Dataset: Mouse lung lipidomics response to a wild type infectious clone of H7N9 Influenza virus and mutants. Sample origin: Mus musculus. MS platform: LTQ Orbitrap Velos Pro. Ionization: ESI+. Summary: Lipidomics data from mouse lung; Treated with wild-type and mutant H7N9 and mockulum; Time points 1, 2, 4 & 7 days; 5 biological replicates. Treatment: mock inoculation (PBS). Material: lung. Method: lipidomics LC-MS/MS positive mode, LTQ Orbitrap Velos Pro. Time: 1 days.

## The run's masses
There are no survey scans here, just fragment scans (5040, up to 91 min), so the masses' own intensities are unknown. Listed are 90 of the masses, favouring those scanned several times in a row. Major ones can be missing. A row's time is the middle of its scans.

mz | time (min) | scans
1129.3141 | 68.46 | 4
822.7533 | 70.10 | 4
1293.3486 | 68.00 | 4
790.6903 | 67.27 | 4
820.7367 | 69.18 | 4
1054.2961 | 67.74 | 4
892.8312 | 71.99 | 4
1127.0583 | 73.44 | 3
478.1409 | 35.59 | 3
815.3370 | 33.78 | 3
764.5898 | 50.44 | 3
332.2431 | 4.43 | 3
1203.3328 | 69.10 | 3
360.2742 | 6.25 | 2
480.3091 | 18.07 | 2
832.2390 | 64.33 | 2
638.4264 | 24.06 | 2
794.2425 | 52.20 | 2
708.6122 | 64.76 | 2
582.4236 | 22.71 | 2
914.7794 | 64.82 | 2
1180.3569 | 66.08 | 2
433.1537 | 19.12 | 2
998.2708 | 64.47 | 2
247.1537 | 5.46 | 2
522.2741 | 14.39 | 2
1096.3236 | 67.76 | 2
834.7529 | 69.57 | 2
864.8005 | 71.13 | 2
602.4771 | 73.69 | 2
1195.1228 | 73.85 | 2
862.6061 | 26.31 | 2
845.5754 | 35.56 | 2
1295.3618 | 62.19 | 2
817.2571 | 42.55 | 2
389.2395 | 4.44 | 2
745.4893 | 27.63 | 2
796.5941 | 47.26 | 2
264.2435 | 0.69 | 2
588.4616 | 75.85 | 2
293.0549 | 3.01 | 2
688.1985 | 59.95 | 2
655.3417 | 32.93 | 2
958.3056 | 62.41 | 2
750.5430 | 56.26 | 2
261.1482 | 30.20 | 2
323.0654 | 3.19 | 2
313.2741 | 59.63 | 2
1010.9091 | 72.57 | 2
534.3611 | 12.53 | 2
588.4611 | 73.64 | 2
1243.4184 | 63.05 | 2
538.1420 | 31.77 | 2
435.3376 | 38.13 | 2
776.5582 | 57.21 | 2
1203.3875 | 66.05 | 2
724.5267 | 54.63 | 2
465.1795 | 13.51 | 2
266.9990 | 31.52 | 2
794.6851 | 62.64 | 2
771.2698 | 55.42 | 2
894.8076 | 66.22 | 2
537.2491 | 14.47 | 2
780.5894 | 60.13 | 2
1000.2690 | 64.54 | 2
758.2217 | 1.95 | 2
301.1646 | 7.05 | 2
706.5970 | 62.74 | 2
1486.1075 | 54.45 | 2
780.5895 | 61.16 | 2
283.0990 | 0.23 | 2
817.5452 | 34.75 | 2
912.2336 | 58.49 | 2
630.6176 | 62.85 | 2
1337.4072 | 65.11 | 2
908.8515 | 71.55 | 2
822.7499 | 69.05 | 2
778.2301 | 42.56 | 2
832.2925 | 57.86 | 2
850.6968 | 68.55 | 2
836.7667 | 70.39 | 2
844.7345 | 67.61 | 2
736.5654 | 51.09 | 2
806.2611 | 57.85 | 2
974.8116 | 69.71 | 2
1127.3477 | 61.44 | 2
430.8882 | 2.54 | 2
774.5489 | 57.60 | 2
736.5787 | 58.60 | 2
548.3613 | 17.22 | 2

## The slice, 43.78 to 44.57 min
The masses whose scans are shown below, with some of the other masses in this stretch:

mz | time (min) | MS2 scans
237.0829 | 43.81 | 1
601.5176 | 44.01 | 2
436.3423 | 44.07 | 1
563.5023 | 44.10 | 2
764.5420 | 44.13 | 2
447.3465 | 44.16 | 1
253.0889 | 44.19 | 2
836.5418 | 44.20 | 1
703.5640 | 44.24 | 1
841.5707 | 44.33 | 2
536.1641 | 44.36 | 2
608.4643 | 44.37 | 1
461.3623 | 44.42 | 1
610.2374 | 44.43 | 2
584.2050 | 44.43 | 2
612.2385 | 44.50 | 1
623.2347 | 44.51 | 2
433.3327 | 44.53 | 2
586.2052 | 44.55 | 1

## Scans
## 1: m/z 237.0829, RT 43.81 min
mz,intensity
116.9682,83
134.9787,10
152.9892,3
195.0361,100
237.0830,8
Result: Likely inorganic or metal-containing ion. Confidence 0.93.

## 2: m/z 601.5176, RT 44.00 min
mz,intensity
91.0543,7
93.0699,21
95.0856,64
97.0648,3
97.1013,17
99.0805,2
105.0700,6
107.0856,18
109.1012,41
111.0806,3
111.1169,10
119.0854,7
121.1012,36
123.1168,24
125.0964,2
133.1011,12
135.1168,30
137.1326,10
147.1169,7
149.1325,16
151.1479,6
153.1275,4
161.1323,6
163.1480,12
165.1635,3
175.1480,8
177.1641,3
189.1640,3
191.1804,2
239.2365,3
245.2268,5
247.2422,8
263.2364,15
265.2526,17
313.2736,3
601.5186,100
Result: Likely formula C39H70O5 ([M+H-H2O]+, ion C39H69O4+). Confidence 0.84.
Fragment ions:
- 91.0543 = C7H7+
- 93.0699 = C7H9+
- 95.0856 = C7H11+
- 97.0648 = C6H9O+
- 97.1013 = C7H13+
- 105.0700 = C8H9+
- 107.0856 = C8H11+
- 109.1012 = C8H13+
- 111.0806 = C7H11O+
- 111.1169 = C8H15+
- 119.0854 = C9H11+
- 121.1012 = C9H13+
- 123.1168 = C9H15+
- 133.1011 = C10H13+
- 135.1168 = C10H15+
- 137.1326 = C10H17+
- 147.1169 = C11H15+
- 149.1325 = C11H17+
- 151.1479 = C11H19+
- 153.1275 = C10H17O+
- 161.1323 = C12H17+
- 163.1480 = C12H19+
- 165.1635 = C12H21+
- 175.1480 = C13H19+
- 177.1641 = C13H21+
- 189.1640 = C14H21+
- 239.2365 = C16H31O+
- 245.2268 = C18H29+
- 247.2422 = C18H31+
- 263.2364 = C18H31O+
- 265.2526 = C18H33O+
- 601.5186 = precursor

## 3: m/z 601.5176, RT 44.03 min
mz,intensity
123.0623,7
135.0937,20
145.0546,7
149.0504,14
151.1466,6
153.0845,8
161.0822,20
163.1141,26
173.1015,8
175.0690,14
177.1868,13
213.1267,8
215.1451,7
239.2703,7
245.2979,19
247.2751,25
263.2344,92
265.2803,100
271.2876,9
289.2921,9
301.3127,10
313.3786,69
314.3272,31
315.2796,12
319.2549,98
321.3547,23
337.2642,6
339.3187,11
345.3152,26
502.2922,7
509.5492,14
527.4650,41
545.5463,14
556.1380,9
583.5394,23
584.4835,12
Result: Tentative composition C39H69O4+.

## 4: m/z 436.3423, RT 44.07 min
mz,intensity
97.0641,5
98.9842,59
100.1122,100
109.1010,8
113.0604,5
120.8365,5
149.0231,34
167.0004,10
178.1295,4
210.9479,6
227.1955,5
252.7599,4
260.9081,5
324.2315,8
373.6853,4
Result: Small ions: 109.1010 C8H13+, 100.1122 C6H14N+.

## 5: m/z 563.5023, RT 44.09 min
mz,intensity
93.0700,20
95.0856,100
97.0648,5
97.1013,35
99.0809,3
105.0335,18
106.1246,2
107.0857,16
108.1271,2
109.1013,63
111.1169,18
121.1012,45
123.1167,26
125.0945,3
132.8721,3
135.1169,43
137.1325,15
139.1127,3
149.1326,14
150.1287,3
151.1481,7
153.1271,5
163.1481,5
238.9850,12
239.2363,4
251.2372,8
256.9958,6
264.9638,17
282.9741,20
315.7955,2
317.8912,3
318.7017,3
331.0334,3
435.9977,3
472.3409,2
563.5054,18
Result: Tentative composition C36H67O4+.
Fragment ions:
- 93.0700 = C7H9+
- 95.0856 = C7H11+
- 97.0648 = C6H9O+
- 97.1013 = C7H13+
- 105.0335 = C7H5O+
- 107.0857 = C8H11+
- 109.1013 = C8H13+
- 111.1169 = C8H15+
- 121.1012 = C9H13+
- 123.1167 = C9H15+
- 135.1169 = C10H15+
- 137.1325 = C10H17+
- 149.1326 = C11H17+
- 151.1481 = C11H19+
- 153.1271 = C10H17O+
- 163.1481 = C12H19+
- 239.2363 = C16H31O+
- 251.2372 = C17H31O+
- 563.5054 = precursor

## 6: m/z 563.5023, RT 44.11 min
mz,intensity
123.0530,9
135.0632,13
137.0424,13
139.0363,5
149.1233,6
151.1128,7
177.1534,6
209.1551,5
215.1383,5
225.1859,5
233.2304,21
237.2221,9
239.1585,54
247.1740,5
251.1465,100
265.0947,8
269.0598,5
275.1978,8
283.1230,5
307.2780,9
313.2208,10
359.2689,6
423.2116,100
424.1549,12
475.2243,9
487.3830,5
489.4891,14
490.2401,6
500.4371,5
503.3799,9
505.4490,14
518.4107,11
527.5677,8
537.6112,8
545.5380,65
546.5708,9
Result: Composition C36H67O4+; not identified further. A better scan would help confirm this.

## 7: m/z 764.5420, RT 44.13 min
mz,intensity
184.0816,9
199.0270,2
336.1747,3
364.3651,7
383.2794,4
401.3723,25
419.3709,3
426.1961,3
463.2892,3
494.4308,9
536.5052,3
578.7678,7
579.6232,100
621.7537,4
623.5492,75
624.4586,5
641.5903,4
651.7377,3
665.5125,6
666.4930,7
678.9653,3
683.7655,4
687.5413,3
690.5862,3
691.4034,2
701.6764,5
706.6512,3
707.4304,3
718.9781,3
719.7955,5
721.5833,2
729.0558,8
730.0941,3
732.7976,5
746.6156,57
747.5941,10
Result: Tentative composition C40H79NO10P+. Much of the strong signal is not assigned to this ion.

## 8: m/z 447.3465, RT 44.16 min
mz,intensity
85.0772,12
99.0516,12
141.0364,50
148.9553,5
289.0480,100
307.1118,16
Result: Tentative composition C28H47O4+. Another ion of the same compound would help confirm this. Much of the strong signal is not assigned to this ion.

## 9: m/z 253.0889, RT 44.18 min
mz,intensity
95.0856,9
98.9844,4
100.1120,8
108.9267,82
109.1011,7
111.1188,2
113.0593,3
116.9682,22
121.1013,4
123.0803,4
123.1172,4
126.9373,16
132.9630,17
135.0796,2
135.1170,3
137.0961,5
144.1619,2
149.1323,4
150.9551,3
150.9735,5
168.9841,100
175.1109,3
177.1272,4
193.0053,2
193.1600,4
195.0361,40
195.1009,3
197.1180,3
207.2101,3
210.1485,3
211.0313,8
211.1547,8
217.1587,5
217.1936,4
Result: Small ions: 109.1011 C8H13+, 95.0856 C7H11+.

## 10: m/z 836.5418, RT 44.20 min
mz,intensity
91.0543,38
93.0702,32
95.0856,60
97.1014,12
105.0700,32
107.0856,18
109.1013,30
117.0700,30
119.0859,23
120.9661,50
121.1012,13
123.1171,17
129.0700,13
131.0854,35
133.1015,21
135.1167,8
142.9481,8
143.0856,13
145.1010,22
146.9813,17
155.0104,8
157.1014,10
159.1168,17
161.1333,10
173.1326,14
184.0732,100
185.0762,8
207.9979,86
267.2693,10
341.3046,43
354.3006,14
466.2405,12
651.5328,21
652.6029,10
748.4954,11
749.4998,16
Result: Lipid PS 40:6 (C46H78NO10P, [M+H]+); chains and positions are not fixed. Confidence 0.95.
Fragment ions:
- 91.0543 = C7H7+
- 93.0702 = C7H9+
- 95.0856 = C7H11+
- 97.1014 = C7H13+
- 105.0700 = C8H9+
- 107.0856 = C8H11+
- 109.1013 = C8H13+
- 117.0700 = C9H9+
- 119.0859 = C9H11+
- 121.1012 = C9H13+
- 123.1171 = C9H15+
- 129.0700 = C10H9+
- 131.0854 = C10H11+
- 133.1015 = C10H13+
- 135.1167 = C10H15+
- 143.0856 = C11H11+
- 145.1010 = C11H13+
- 155.0104 = C3H8O5P+
- 157.1014 = C12H13+
- 159.1168 = C12H15+
- 161.1333 = C12H17+
- 173.1326 = C13H17+
- 184.0732 = C5H15NO4P+
- 267.2693 = C18H35O+
- 341.3046 = C21H41O3+
- 354.3006 = C21H40NO3+
- 652.6029 = C44H78NO2+

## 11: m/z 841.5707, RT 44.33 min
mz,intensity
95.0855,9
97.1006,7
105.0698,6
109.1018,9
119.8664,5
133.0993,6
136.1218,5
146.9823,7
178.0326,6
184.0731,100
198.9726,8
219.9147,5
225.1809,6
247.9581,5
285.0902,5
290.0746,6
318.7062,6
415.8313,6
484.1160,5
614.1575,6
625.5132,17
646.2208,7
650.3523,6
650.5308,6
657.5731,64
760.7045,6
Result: Small ions: 109.1018 C8H13+, 105.0698 C8H9+, 97.1006 C7H13+, 95.0855 C7H11+.

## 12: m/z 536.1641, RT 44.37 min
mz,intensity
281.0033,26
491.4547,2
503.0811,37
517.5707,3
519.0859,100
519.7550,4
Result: Likely siloxane background ion. A better scan would help confirm this. Confidence 0.93.

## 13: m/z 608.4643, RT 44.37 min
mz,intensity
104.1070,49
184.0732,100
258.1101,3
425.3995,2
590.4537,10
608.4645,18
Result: [M+H]+ of LPC 24:0, C32H66NO7P (rule-based lipid annotation).
Fragment ions:
- 104.1070 = C5H14NO+
- 184.0732 = C5H15NO4P+
- 590.4537 = C32H65NO6P+ loss of H2O
- 608.4645 = precursor

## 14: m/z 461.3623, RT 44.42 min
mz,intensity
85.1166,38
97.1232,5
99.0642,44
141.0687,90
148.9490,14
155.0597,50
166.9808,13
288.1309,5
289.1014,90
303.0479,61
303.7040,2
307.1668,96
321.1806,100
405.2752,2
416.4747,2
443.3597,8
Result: Composition C29H49O4+; not identified further. A better scan would help confirm this. Much of the strong signal is not assigned to this ion.

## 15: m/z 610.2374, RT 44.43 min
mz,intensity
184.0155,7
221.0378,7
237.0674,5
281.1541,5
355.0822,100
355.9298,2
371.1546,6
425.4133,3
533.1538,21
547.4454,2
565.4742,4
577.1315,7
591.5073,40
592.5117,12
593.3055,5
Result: Likely siloxane background ion. A better scan would help confirm this. Confidence 0.93.

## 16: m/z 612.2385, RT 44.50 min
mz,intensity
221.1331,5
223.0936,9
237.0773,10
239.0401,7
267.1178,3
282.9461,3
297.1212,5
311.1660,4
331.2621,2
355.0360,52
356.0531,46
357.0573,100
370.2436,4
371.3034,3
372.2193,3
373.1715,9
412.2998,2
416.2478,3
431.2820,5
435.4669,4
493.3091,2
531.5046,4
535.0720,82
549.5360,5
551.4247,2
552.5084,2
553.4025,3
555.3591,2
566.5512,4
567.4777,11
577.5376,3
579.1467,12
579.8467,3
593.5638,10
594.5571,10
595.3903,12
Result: Likely siloxane background ion. A better scan would help confirm this. Confidence 0.93.

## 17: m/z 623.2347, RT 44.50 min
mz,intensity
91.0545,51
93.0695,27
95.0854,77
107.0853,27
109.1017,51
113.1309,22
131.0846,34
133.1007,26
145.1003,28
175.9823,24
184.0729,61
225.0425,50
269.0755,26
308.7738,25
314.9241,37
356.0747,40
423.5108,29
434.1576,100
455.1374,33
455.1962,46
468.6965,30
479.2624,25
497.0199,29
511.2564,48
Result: Small ions: 133.1007 C10H13+, 109.1017 C8H13+, 107.0853 C8H11+, 95.0854 C7H11+, 93.0695 C7H9+, 91.0545 C7H7+.

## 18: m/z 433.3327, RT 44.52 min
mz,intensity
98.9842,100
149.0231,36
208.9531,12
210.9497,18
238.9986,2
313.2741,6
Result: Tentative composition C27H45O4+. Much of the strong signal is not assigned to this ion.

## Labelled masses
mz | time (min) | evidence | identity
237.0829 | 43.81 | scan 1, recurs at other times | probably an inorganic or metal-containing ion (perhaps background, or a peak's tail)
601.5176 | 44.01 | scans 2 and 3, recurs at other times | probably C39H70O5 [M+H-H2O]+ (perhaps background, or a peak's tail)
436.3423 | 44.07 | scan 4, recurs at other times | not assigned (perhaps background, or a peak's tail)
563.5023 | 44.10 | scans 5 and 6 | tentatively C36H67O4+
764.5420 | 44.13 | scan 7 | tentatively C40H79NO10P+ (the spectrum may be mixed)
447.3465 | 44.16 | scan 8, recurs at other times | tentatively C28H47O4+ (the spectrum may be mixed) (perhaps background, or a peak's tail)
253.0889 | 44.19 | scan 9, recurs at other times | not assigned (perhaps background, or a peak's tail)
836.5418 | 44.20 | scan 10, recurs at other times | PS 40:6, C46H78NO10P [M+H]+ (perhaps background, or a peak's tail)
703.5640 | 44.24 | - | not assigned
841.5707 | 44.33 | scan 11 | not assigned
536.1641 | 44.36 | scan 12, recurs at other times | probably a siloxane background ion (perhaps background, or a peak's tail)
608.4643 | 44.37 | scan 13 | LPC 24:0, C32H66NO7P [M+H]+
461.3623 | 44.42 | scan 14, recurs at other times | probably C29H49O4+ (the spectrum may be mixed) (perhaps background, or a peak's tail)
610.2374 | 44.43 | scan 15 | probably a siloxane background ion
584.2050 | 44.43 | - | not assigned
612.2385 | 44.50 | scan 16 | probably a siloxane background ion
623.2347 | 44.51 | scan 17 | not assigned
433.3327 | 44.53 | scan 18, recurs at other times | tentatively C27H45O4+ (the spectrum may be mixed) (perhaps background, or a peak's tail)
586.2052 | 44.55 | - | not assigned